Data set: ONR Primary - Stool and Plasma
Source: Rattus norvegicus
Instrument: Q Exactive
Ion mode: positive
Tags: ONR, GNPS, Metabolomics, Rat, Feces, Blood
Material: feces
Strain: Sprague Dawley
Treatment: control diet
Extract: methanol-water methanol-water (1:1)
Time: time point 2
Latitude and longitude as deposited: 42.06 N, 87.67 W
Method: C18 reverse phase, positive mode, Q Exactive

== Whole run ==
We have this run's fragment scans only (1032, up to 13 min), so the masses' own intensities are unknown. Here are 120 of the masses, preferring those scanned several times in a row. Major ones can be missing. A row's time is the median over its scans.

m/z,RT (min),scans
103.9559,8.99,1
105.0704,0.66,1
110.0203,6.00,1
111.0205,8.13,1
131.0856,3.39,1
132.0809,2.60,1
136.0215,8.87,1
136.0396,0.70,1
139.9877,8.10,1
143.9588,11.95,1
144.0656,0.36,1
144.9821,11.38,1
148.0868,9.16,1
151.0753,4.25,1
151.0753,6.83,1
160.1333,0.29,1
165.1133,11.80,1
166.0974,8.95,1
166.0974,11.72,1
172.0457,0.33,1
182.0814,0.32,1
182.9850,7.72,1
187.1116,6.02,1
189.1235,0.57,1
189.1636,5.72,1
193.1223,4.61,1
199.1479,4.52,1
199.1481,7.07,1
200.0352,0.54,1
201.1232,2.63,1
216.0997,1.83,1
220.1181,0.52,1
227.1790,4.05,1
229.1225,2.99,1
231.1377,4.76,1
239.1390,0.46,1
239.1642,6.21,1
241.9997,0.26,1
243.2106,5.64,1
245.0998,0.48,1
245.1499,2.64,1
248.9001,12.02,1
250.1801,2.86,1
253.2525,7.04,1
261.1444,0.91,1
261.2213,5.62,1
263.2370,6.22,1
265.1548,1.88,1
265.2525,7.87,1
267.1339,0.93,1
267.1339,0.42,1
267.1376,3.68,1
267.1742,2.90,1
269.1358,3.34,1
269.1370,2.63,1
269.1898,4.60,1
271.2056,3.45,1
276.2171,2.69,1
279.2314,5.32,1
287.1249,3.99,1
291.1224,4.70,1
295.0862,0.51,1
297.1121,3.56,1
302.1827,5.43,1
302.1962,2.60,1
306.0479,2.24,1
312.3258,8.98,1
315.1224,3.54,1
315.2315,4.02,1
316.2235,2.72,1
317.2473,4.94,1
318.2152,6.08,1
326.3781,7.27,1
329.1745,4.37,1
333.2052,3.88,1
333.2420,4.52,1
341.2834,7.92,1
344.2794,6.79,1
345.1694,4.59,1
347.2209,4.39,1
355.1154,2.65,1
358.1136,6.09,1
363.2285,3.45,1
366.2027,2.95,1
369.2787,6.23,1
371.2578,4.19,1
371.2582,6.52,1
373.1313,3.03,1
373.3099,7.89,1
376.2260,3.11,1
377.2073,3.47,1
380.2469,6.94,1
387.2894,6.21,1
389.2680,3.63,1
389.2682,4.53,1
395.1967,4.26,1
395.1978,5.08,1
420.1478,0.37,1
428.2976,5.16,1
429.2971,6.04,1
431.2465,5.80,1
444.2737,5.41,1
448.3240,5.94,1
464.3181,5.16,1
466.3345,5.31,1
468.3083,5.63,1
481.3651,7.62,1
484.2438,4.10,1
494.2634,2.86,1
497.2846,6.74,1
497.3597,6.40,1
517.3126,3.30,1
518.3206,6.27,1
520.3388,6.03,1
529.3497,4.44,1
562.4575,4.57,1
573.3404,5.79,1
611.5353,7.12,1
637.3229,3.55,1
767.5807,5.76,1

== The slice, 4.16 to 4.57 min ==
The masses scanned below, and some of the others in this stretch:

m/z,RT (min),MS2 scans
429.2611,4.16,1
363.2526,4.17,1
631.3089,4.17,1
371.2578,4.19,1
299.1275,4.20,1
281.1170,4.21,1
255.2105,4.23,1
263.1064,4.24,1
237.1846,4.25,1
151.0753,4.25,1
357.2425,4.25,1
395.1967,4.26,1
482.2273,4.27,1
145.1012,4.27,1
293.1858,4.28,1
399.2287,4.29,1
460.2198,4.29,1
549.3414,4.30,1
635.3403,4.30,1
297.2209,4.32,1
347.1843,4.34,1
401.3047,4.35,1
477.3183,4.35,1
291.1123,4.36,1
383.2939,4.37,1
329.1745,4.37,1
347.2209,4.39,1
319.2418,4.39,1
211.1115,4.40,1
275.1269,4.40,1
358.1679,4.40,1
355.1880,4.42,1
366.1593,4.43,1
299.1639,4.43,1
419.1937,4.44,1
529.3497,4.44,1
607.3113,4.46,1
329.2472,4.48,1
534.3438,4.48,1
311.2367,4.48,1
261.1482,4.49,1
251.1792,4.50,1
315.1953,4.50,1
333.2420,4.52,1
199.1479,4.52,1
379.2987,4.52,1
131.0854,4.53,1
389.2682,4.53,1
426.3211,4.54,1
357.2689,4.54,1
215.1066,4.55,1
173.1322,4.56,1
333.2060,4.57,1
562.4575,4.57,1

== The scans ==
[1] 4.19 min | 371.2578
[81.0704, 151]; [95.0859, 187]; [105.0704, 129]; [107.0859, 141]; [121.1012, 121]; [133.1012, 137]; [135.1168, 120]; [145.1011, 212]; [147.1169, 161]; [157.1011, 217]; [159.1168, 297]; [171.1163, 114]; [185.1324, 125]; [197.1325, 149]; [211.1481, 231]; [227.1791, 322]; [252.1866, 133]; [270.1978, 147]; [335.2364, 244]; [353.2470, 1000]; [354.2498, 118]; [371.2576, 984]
Composition C24H35O3+; not identified further. (p = 1.00). Likely class: Steroids and steroid derivatives.
Fragment ions: 81.0704 C6H9+ | 95.0859 C7H11+ | 105.0704 C8H9+ | 107.0859 C8H11+ | 121.1012 C9H13+ | 133.1012 C10H13+ | 135.1168 C10H15+ | 145.1011 C11H13+ | 147.1169 C11H15+ | 157.1011 C12H13+ | 159.1168 C12H15+ | 171.1163 C13H15+ | 185.1324 C14H17+ | 197.1325 C15H17+ | 211.1481 C16H19+ | 227.1791 C17H23+ | 252.1866 C19H24+• | 270.1978 C19H26O+• | 335.2364 C24H31O+ (loss of 2 H2O) | 353.2470 C24H33O2+ (loss of H2O) | 371.2576 C24H35O3+ (precursor)

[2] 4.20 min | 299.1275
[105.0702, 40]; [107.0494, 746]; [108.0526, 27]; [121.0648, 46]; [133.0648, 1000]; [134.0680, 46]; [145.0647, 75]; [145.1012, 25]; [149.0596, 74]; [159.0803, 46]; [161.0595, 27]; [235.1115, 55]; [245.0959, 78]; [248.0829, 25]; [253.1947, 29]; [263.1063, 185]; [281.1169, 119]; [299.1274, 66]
[M+H]+, C18H18O4, O=C1OCC(Cc2cccc(O)c2)C1Cc1cccc(O)c1, Enterolactone [level 2]. Compound class: Furanoid lignans.
Fragment ions: 105.0702 C8H9+ | 107.0494 C7H7O+ (piece *Cc1cccc(O)c1) | 121.0648 C8H9O+ | 133.0648 C9H9O+ | 145.0647 C10H9O+ | 149.0596 C9H9O2+ | 159.0803 C11H11O+ | 161.0595 C10H9O2+ | 235.1115 C17H15O+ (loss of CH2O2 + H2O) | 245.0959 C18H13O+ (loss of 3 H2O) | 263.1063 C18H15O2+ (loss of 2 H2O) | 281.1169 C18H17O3+ (loss of H2O) | 299.1274 C18H19O4+ (precursor)

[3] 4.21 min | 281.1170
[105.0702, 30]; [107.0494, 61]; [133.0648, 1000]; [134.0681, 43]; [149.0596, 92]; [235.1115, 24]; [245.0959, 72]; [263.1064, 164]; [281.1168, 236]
Elutes with scan 2, and together they fit one molecule, C18H18O4, as [M+H]+ there and [M+H-H2O]+ here. That would make the ion C18H17O3+.
Fragment ions: 107.0494 C7H7O+ | 133.0648 C9H9O+ | 149.0596 C9H9O2+ | 245.0959 C18H13O+ (loss of 2 H2O) | 263.1064 C18H15O2+ (loss of H2O) | 281.1168 C18H17O3+ (precursor)

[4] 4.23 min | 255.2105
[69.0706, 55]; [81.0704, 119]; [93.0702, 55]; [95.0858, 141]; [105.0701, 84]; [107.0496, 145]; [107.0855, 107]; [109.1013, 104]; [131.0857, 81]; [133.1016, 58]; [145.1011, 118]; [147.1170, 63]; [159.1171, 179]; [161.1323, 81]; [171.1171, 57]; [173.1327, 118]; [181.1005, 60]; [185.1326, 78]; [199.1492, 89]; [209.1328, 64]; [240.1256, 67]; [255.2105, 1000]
Composition C19H27+; not identified further. (p = 1.00).
Fragment ions: 69.0706 C5H9+ | 81.0704 C6H9+ | 93.0702 C7H9+ | 95.0858 C7H11+ | 105.0701 C8H9+ | 107.0855 C8H11+ | 109.1013 C8H13+ | 131.0857 C10H11+ | 133.1016 C10H13+ | 145.1011 C11H13+ | 147.1170 C11H15+ | 159.1171 C12H15+ (loss of C7H12) | 161.1323 C12H17+ (loss of C7H10) | 171.1171 C13H15+ (loss of C6H12) | 173.1327 C13H17+ (loss of C6H10) | 185.1326 C14H17+ (loss of C5H10) | 199.1492 C15H19+ (loss of C4H8) | 255.2105 C19H27+ (precursor)

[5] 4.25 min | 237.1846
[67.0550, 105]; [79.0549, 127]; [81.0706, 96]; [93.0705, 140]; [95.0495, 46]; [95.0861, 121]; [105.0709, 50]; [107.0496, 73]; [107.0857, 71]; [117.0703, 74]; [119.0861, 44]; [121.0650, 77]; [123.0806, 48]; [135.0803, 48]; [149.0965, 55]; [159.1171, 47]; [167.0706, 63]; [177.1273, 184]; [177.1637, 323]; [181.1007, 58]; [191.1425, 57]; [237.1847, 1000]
Ion C15H25O2+, likely [M+H]+ of C15H24O2; structure open. (p = 0.90).
Fragment ions: 67.0550 C5H7+ | 79.0549 C6H7+ | 81.0706 C6H9+ | 93.0705 C7H9+ | 95.0495 C6H7O+ | 95.0861 C7H11+ | 105.0709 C8H9+ | 107.0496 C7H7O+ | 107.0857 C8H11+ | 117.0703 C9H9+ | 119.0861 C9H11+ | 121.0650 C8H9O+ | 123.0806 C8H11O+ | 135.0803 C9H11O+ | 149.0965 C10H13O+ (loss of C5H12O) | 159.1171 C12H15+ | 177.1273 C12H17O+ (loss of C3H8O) | 177.1637 C13H21+ (loss of C2H4O2) | 191.1425 C13H19O+ (loss of C2H6O) | 237.1847 C15H25O2+ (precursor)

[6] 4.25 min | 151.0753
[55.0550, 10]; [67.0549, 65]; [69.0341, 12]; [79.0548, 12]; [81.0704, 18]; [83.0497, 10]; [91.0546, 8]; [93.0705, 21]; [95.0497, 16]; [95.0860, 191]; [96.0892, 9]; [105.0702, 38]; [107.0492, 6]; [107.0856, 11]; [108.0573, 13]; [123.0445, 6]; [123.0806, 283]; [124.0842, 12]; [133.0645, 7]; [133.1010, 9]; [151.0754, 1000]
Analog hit: 4-Methylcatechol | Cc1ccc(O)c(O)c1 | [M+H]+ | delta +26.0157 | +C2H2. So [M+H]+ of C9H10O2. Most simply C2H2 more (two carbons and a double bond), position undetermined. Treat the relationship as a lead only.
Fragment ions: 55.0550 C4H7+ (loss of C5H4O2) | 67.0549 C5H7+ (loss of C4H4O2) | 69.0341 C4H5O+ (loss of C5H6O) | 79.0548 C6H7+ (loss of C3H4O2) | 81.0704 C6H9+ (loss of C3H2O2) | 83.0497 C5H7O+ (loss of C4H4O) | 93.0705 C7H9+ (loss of C2H2O2) | 95.0497 C6H7O+ (loss of C3H4O) | 95.0860 C7H11+ (loss of C2O2) | 105.0702 C8H9+ (loss of CH2O2) | 107.0492 C7H7O+ (loss of C2H4O) | 107.0856 C8H11+ (loss of CO2) | 123.0806 C8H11O+ (loss of CO) | 133.0645 C9H9O+ (loss of H2O) | 151.0754 C9H11O2+ (precursor)

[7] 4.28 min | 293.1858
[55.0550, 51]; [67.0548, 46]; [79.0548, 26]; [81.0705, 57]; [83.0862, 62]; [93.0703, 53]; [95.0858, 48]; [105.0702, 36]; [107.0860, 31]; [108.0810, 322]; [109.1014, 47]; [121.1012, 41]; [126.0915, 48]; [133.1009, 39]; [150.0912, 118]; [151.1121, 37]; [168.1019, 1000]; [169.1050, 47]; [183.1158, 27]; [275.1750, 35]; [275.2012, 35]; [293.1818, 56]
Composition C16H25N2O3+; not identified further. (p = 0.98).
Fragment ions: 55.0550 C4H7+ | 67.0548 C5H7+ | 81.0705 C6H9+ | 83.0862 C6H11+ | 93.0703 C7H9+ | 95.0858 C7H11+ | 108.0810 C7H10N+ | 109.1014 C8H13+ | 121.1012 C9H13+ | 126.0915 C7H12NO+ | 150.0912 C9H12NO+ | 168.1019 C9H14NO2+

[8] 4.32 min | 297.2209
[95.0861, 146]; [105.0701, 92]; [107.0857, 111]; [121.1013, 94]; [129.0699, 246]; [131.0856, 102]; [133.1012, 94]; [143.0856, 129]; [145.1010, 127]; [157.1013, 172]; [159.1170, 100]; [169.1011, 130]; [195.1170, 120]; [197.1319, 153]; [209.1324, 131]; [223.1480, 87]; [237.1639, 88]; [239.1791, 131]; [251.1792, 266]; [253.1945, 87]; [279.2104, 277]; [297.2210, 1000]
Composition C21H29O+; not identified further. (p = 1.00). Likely class: Steroids and steroid derivatives.
Fragment ions: 95.0861 C7H11+ | 105.0701 C8H9+ | 107.0857 C8H11+ | 121.1013 C9H13+ | 129.0699 C10H9+ | 131.0856 C10H11+ | 133.1012 C10H13+ | 143.0856 C11H11+ | 145.1010 C11H13+ | 157.1013 C12H13+ | 159.1170 C12H15+ | 169.1011 C13H13+ | 195.1170 C15H15+ | 197.1319 C15H17+ | 209.1324 C16H17+ (loss of C5H12O) | 223.1480 C17H19+ (loss of C4H10O) | 237.1639 C18H21+ (loss of C3H8O) | 239.1791 C18H23+ (loss of C3H6O) | 251.1792 C19H23+ (loss of C2H6O) | 253.1945 C19H25+ (loss of C2H4O) | 279.2104 C21H27+ (loss of H2O) | 297.2210 C21H29O+ (precursor)

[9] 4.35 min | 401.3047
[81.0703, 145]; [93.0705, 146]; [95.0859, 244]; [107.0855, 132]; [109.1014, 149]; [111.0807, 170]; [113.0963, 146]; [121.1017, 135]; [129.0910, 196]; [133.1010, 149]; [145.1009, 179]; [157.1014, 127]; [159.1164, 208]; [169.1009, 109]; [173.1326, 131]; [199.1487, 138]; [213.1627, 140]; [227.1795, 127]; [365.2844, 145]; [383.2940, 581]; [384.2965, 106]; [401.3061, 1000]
Composition C26H41O3+; not identified further. (p = 1.00). Likely class: Steroids and steroid derivatives.
Fragment ions: 81.0703 C6H9+ | 93.0705 C7H9+ | 95.0859 C7H11+ | 107.0855 C8H11+ | 109.1014 C8H13+ | 111.0807 C7H11O+ | 113.0963 C7H13O+ | 121.1017 C9H13+ | 129.0910 C7H13O2+ | 133.1010 C10H13+ | 145.1009 C11H13+ | 157.1014 C12H13+ | 159.1164 C12H15+ | 169.1009 C13H13+ | 173.1326 C13H17+ | 199.1487 C15H19+ | 227.1795 C17H23+ | 365.2844 C26H37O+ (loss of 2 H2O) | 383.2940 C26H39O2+ (loss of H2O) | 401.3061 C26H41O3+ (precursor)

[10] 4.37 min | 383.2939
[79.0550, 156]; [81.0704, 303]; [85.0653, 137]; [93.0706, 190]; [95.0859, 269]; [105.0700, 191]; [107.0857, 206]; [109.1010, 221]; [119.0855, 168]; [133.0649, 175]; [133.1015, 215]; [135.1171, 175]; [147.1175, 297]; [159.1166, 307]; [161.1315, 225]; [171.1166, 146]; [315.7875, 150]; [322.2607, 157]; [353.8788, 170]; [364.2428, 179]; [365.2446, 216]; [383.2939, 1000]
Composition C26H39O2+; not identified further. (p = 0.97). Likely class: Steroids and steroid derivatives.
Fragment ions: 79.0550 C6H7+ | 81.0704 C6H9+ | 85.0653 C5H9O+ | 93.0706 C7H9+ | 95.0859 C7H11+ | 105.0700 C8H9+ | 107.0857 C8H11+ | 109.1010 C8H13+ | 119.0855 C9H11+ | 133.0649 C9H9O+ | 133.1015 C10H13+ | 135.1171 C10H15+ | 147.1175 C11H15+ | 159.1166 C12H15+ | 171.1166 C13H15+ | 383.2939 C26H39O2+ (precursor)
Possible structures (probability): 0.23 Quingestrone, CC(=O)C1CCC2C3CC=C4C=C(OC5CCCC5)CCC4(C)C3CCC12C as [M+H]+ | 0.05 CC=C1C(O)C2C(CCC3(C)C(C(C)CCC(=O)O)CCC23)C2(C)CCC(O)CC12 as [M+H-2H2O]+ | 0.05 CCCCC(=O)OC1CCC2(C)C(=CCC3C2CCC2(C)C(C(C)=O)CCC32)C1 as [M+H-H2O]+ | 0.04 C=C1CCC2C(=CCC3C2CCC2(C)C(C(C)CC=CC(=O)OC)CCC32)C1 as [M+H]+ | 0.63 not listed

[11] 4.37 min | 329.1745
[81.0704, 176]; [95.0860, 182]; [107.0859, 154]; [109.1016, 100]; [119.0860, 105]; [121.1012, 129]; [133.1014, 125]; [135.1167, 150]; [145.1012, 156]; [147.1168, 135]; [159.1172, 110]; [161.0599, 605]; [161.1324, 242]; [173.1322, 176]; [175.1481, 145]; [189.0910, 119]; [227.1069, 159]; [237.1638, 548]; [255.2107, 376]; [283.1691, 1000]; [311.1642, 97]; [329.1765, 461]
Composition C20H25O4+; not identified further. (p = 1.00).
Fragment ions: 81.0704 C6H9+ | 95.0860 C7H11+ | 107.0859 C8H11+ | 109.1016 C8H13+ | 119.0860 C9H11+ | 121.1012 C9H13+ | 133.1014 C10H13+ | 135.1167 C10H15+ | 145.1012 C11H13+ | 147.1168 C11H15+ | 159.1172 C12H15+ | 161.0599 C10H9O2+ | 161.1324 C12H17+ | 173.1322 C13H17+ | 175.1481 C13H19+ | 189.0910 C12H13O2+ | 227.1069 C15H15O2+ | 237.1638 C18H21+ (loss of C2H4O4) | 283.1691 C19H23O2+ (loss of CH2O2) | 311.1642 C20H23O3+ (loss of H2O) | 329.1765 C20H25O4+ (precursor)

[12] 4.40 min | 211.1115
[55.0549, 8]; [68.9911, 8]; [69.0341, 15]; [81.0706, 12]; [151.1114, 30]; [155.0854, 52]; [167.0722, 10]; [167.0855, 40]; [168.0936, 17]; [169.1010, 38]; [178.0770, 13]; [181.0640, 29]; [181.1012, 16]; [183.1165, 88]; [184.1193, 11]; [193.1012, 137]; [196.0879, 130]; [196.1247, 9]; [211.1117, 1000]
Composition C15H15O+; not identified further. (p = 1.00).
Fragment ions: 55.0549 C4H7+ | 69.0341 C4H5O+ | 81.0706 C6H9+ | 155.0854 C12H11+ (loss of C3H4O) | 167.0855 C13H11+ (loss of C2H4O) | 168.0936 C13H12+• | 169.1010 C13H13+ (loss of C2H2O) | 181.1012 C14H13+ (loss of CH2O) | 183.1165 C14H15+ (loss of CO) | 193.1012 C15H13+ (loss of H2O) | 196.0879 C14H12O+• | 211.1117 C15H15O+ (precursor)

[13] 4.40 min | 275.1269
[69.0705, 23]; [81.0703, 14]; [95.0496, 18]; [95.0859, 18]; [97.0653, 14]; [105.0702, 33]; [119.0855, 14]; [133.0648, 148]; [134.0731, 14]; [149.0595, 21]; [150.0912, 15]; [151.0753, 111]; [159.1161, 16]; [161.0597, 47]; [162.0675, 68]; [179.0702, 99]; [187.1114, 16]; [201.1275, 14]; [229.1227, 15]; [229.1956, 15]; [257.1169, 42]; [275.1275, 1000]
Composition C16H19O4+; not identified further. (p = 1.00).
Fragment ions: 69.0705 C5H9+ | 81.0703 C6H9+ | 95.0496 C6H7O+ | 95.0859 C7H11+ | 97.0653 C6H9O+ | 105.0702 C8H9+ | 119.0855 C9H11+ | 133.0648 C9H9O+ | 149.0595 C9H9O2+ | 151.0753 C9H11O2+ | 161.0597 C10H9O2+ | 162.0675 C10H10O2+• | 179.0702 C10H11O3+ (loss of C6H8O) | 187.1114 C13H15O+ (loss of C3H4O3) | 201.1275 C14H17O+ (loss of C2H2O3) | 229.1227 C15H17O2+ (loss of CH2O2) | 257.1169 C16H17O3+ (loss of H2O) | 275.1275 C16H19O4+ (precursor)

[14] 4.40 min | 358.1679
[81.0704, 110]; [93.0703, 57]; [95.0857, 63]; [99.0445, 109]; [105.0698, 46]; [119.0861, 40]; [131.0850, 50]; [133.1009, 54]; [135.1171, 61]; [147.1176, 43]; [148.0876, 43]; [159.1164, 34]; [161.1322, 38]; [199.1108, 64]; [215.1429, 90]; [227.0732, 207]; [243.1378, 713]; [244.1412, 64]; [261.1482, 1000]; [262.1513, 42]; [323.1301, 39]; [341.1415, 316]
Ion C17H28NO5S+, likely [M+NH4]+ of C17H24O5S; structure open. (p = 0.94).
Fragment ions: 81.0704 C6H9+ | 93.0703 C7H9+ | 95.0857 C7H11+ | 99.0445 C5H7O2+ | 105.0698 C8H9+ | 119.0861 C9H11+ | 131.0850 C10H11+ | 133.1009 C10H13+ | 135.1171 C10H15+ | 147.1176 C11H15+ | 215.1429 C15H19O+ | 227.0732 C11H15O3S+ | 243.1378 C16H19O2+ | 261.1482 C16H21O3+ | 341.1415 C17H25O5S+ (loss of NH3)

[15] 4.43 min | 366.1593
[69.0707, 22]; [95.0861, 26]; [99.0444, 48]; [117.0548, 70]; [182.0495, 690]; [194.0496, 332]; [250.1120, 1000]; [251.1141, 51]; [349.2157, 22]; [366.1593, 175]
Ion C16H24N5O3S+, likely [M+H]+ of C16H23N5O3S; structure open. (p = 0.95). Likely class: Purine nucleosides.
Fragment ions: 99.0444 C5H7O2+ | 117.0548 C5H9O3+ | 182.0495 C6H8N5S+ | 194.0496 C7H8N5S+ | 250.1120 C11H16N5S+ | 366.1593 C16H24N5O3S+ (precursor)
Possible structures for C16H23N5O3S [M+H]+ (probability): 0.19 CSc1nc(NCC=C(C)C)c2ncn(C3CC(O)C(CO)O3)c2n1 (in silico) | 0.81 not listed

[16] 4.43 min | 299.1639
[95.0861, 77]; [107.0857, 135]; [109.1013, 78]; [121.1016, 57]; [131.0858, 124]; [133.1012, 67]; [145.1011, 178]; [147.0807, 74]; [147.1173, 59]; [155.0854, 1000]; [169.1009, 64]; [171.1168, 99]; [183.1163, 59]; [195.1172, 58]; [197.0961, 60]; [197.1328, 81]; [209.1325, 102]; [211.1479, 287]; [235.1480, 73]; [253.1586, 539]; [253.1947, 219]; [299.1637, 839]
Composition C19H23O3+; not identified further. (p = 1.00).
Fragment ions: 95.0861 C7H11+ | 107.0857 C8H11+ | 109.1013 C8H13+ | 121.1016 C9H13+ | 131.0858 C10H11+ | 133.1012 C10H13+ | 145.1011 C11H13+ | 147.0807 C10H11O+ | 147.1173 C11H15+ | 155.0854 C12H11+ | 169.1009 C13H13+ | 171.1168 C13H15+ | 183.1163 C14H15+ | 195.1172 C15H15+ | 197.0961 C14H13O+ | 197.1328 C15H17+ | 209.1325 C16H17+ (loss of C3H6O3) | 211.1479 C16H19+ (loss of C3H4O3) | 235.1480 C18H19+ (loss of CH2O2 + H2O) | 253.1586 C18H21O+ (loss of CH2O2) | 299.1637 C19H23O3+ (precursor)

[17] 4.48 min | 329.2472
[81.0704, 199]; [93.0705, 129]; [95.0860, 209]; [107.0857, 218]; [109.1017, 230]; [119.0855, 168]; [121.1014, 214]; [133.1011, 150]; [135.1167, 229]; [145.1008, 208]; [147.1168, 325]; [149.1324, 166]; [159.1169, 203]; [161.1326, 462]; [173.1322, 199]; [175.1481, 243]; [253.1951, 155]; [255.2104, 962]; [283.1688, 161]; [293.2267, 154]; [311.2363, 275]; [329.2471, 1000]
Composition C22H33O2+; not identified further. (p = 1.00). Likely class: Steroids and steroid derivatives. Possibly formed in the source.
Fragment ions: 81.0704 C6H9+ | 93.0705 C7H9+ | 95.0860 C7H11+ | 107.0857 C8H11+ | 109.1017 C8H13+ | 119.0855 C9H11+ | 121.1014 C9H13+ | 133.1011 C10H13+ | 135.1167 C10H15+ | 145.1008 C11H13+ | 147.1168 C11H15+ | 149.1324 C11H17+ | 159.1169 C12H15+ | 161.1326 C12H17+ | 173.1322 C13H17+ | 175.1481 C13H19+ | 253.1951 C19H25+ (loss of C3H8O2) | 255.2104 C19H27+ (loss of C3H6O2) | 293.2267 C22H29+ (loss of 2 H2O) | 311.2363 C22H31O+ (loss of H2O) | 329.2471 C22H33O2+ (precursor)

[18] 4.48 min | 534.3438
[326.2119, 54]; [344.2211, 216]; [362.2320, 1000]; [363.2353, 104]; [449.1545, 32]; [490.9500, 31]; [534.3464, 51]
Candidate ion formulas, none certain: C31H52NO2S2+ 0.29.

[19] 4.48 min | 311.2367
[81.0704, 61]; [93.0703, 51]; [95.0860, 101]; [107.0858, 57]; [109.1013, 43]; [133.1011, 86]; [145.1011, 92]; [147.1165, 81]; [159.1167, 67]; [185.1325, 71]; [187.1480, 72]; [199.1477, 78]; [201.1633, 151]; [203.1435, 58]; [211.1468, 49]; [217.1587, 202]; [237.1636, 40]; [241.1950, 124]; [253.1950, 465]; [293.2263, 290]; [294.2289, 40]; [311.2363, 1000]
Composition C22H31O+; not identified further. (p = 0.99).
Fragment ions: 81.0704 C6H9+ | 93.0703 C7H9+ | 95.0860 C7H11+ | 107.0858 C8H11+ | 109.1013 C8H13+ | 133.1011 C10H13+ | 145.1011 C11H13+ | 147.1165 C11H15+ | 159.1167 C12H15+ | 185.1325 C14H17+ | 187.1480 C14H19+ | 199.1477 C15H19+ | 201.1633 C15H21+ | 203.1435 C14H19O+ | 217.1587 C15H21O+ (loss of C7H10) | 237.1636 C18H21+ (loss of C4H10O) | 241.1950 C18H25+ (loss of C4H6O) | 253.1950 C19H25+ (loss of C3H6O) | 293.2263 C22H29+ (loss of H2O) | 311.2363 C22H31O+ (precursor)

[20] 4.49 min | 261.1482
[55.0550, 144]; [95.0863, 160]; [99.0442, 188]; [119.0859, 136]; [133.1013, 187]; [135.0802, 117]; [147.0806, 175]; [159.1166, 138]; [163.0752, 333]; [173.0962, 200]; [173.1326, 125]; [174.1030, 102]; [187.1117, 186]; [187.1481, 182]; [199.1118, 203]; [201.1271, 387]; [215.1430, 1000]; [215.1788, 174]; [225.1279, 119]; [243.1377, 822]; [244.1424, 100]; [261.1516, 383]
Composition C16H21O3+; not identified further. (p = 0.99).
Fragment ions: 55.0550 C4H7+ | 95.0863 C7H11+ | 99.0442 C5H7O2+ | 119.0859 C9H11+ | 133.1013 C10H13+ | 135.0802 C9H11O+ | 147.0806 C10H11O+ | 159.1166 C12H15+ | 163.0752 C10H11O2+ (loss of C6H10O) | 173.0962 C12H13O+ (loss of C4H8O2) | 173.1326 C13H17+ (loss of C3H4O3) | 187.1117 C13H15O+ (loss of C3H6O2) | 187.1481 C14H19+ (loss of C2H2O3) | 199.1118 C14H15O+ (loss of C2H6O2) | 201.1271 C14H17O+ (loss of C2H4O2) | 215.1430 C15H19O+ (loss of CH2O2) | 225.1279 C16H17O+ (loss of 2 H2O) | 243.1377 C16H19O2+ (loss of H2O) | 261.1516 C16H21O3+ (precursor)

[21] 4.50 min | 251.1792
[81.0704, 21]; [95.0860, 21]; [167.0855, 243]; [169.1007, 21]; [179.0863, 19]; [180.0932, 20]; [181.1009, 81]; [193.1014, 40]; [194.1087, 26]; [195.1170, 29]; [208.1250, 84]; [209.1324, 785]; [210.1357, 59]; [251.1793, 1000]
Composition C19H23+; not identified further. (p = 1.00).
Fragment ions: 167.0855 C13H11+ (loss of C6H12) | 181.1009 C14H13+ (loss of C5H10) | 193.1014 C15H13+ (loss of C4H10) | 208.1250 C16H16+• | 209.1324 C16H17+ (loss of C3H6) | 251.1793 C19H23+ (precursor)

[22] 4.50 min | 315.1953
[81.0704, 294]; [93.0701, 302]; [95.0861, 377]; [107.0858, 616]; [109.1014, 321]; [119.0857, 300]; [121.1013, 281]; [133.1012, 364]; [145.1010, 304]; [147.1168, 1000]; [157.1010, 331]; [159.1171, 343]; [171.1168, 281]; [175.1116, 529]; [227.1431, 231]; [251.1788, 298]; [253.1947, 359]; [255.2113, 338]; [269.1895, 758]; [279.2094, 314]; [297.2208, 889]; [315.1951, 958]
Composition C20H27O3+; not identified further. (p = 1.00).
Fragment ions: 81.0704 C6H9+ | 93.0701 C7H9+ | 95.0861 C7H11+ | 107.0858 C8H11+ | 109.1014 C8H13+ | 119.0857 C9H11+ | 121.1013 C9H13+ | 133.1012 C10H13+ | 145.1010 C11H13+ | 147.1168 C11H15+ | 157.1010 C12H13+ | 159.1171 C12H15+ | 171.1168 C13H15+ | 175.1116 C12H15O+ | 227.1431 C16H19O+ (loss of C4H8O2) | 251.1788 C19H23+ (loss of CH2O2 + H2O) | 253.1947 C19H25+ (loss of CH2O3) | 269.1895 C19H25O+ (loss of CH2O2) | 315.1951 C20H27O3+ (precursor)

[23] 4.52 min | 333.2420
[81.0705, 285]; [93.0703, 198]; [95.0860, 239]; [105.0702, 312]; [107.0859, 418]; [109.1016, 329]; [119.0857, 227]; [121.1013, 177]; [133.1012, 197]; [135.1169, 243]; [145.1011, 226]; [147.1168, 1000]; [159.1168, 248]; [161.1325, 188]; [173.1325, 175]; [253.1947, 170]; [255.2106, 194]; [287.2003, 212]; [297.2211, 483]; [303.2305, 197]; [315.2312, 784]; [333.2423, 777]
Ion C21H33O3+, likely [M+H]+ of C21H32O3; structure open. (p = 0.86). Likely class: Steroids and steroid derivatives.
Fragment ions: 81.0705 C6H9+ | 93.0703 C7H9+ | 95.0860 C7H11+ | 105.0702 C8H9+ | 107.0859 C8H11+ | 109.1016 C8H13+ | 119.0857 C9H11+ | 121.1013 C9H13+ | 133.1012 C10H13+ | 135.1169 C10H15+ | 145.1011 C11H13+ | 147.1168 C11H15+ | 159.1168 C12H15+ | 161.1325 C12H17+ | 173.1325 C13H17+ | 253.1947 C19H25+ | 255.2106 C19H27+ (loss of C2H6O3) | 287.2003 C19H27O2+ (loss of C2H6O) | 297.2211 C21H29O+ (loss of 2 H2O) | 315.2312 C21H31O2+ (loss of H2O) | 333.2423 C21H33O3+ (precursor)

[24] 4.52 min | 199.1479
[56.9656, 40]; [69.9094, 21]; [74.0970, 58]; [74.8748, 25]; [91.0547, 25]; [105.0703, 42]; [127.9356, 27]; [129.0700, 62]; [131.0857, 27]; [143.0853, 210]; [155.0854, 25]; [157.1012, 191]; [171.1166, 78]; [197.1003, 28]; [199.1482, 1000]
Composition C15H19+; not identified further. (p = 1.00).
Fragment ions: 91.0547 C7H7+ | 105.0703 C8H9+ (loss of C7H10) | 129.0700 C10H9+ (loss of C5H10) | 131.0857 C10H11+ (loss of C5H8) | 143.0853 C11H11+ (loss of C4H8) | 155.0854 C12H11+ (loss of C3H8) | 157.1012 C12H13+ (loss of C3H6) | 171.1166 C13H15+ (loss of C2H4) | 199.1482 C15H19+ (precursor)

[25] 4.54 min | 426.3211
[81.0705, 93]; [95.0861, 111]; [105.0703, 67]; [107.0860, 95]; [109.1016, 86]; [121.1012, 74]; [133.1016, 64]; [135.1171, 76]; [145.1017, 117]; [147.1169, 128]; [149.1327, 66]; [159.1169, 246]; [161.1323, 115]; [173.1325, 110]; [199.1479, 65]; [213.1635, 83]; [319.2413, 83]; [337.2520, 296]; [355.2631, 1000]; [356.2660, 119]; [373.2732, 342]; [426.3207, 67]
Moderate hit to cholic acid, O=C(O)CCC(C)C1CCC2C3C(O)CC4CC(O)CCC4(C)C3CC(O)C12C; C24H40O5 as [M+NH4]+. The formula is firmer than the structure. Compound class: Lipids and lipid-like molecules / Steroids and steroid derivatives.
Fragment ions: 81.0705 C6H9+ | 95.0861 C7H11+ | 105.0703 C8H9+ | 107.0860 C8H11+ | 109.1016 C8H13+ | 121.1012 C9H13+ | 133.1016 C10H13+ | 135.1171 C10H15+ | 145.1017 C11H13+ | 147.1169 C11H15+ | 149.1327 C11H17+ | 159.1169 C12H15+ | 161.1323 C12H17+ | 173.1325 C13H17+ | 199.1479 C15H19+ | 213.1635 C16H21+ | 337.2520 C24H33O+ | 355.2631 C24H35O2+ | 373.2732 C24H37O3+ (loss of 2 H2O + NH3) | 426.3207 C24H44NO5+ (precursor)

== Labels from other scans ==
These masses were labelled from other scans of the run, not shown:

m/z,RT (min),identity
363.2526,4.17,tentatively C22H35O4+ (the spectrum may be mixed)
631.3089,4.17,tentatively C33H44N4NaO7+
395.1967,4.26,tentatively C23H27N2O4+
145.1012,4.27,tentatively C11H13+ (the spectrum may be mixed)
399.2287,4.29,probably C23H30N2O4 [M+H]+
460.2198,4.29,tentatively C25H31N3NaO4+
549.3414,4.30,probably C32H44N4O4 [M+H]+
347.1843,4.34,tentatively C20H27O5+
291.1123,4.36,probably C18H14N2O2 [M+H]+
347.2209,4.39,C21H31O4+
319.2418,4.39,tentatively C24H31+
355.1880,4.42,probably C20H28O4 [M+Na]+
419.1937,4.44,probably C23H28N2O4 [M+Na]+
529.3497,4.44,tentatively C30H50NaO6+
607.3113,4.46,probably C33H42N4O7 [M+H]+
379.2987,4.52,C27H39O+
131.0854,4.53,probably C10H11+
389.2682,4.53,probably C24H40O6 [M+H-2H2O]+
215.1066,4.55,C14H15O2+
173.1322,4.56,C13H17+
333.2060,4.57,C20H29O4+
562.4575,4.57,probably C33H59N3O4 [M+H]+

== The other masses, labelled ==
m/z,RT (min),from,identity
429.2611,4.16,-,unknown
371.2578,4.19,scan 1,C24H35O3+
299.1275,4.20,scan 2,"putatively Enterolactone, C18H18O4 [M+H]+"
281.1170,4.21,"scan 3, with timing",probably [M+H-H2O]+ of the molecule that gives 299.1275 (putatively Enterolactone)
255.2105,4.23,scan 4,C19H27+
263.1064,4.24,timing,probably [M+H-2H2O]+ of the molecule that gives 299.1275 (putatively Enterolactone)
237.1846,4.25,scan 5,probably C15H24O2 [M+H]+
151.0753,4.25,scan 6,probably C9H10O2 [M+H]+
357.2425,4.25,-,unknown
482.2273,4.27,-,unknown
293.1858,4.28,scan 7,C16H25N2O3+
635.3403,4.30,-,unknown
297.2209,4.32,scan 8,C21H29O+
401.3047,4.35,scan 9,C26H41O3+
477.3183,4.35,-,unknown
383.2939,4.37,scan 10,C26H39O2+
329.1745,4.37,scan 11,C20H25O4+
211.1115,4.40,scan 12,C15H15O+
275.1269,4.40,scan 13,C16H19O4+
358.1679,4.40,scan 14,probably C17H24O5S [M+NH4]+
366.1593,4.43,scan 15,probably C16H23N5O3S [M+H]+
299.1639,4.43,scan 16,C19H23O3+
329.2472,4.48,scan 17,C22H33O2+
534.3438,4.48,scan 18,unknown
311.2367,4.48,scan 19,C22H31O+
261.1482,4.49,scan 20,C16H21O3+
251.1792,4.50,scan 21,C19H23+
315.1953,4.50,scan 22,C20H27O3+
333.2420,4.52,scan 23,probably C21H32O3 [M+H]+
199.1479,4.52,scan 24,C15H19+
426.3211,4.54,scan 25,"tentatively cholic acid or an isomer, C24H40O5 [M+NH4]+"
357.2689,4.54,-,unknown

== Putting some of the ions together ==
- At 4.20 min, 3 masses probably come from one molecule, putatively Enterolactone (C18H18O4): 299.1275 [M+H]+, 281.1170 [M+H-H2O]+ and 263.1064 [M+H-2H2O]+.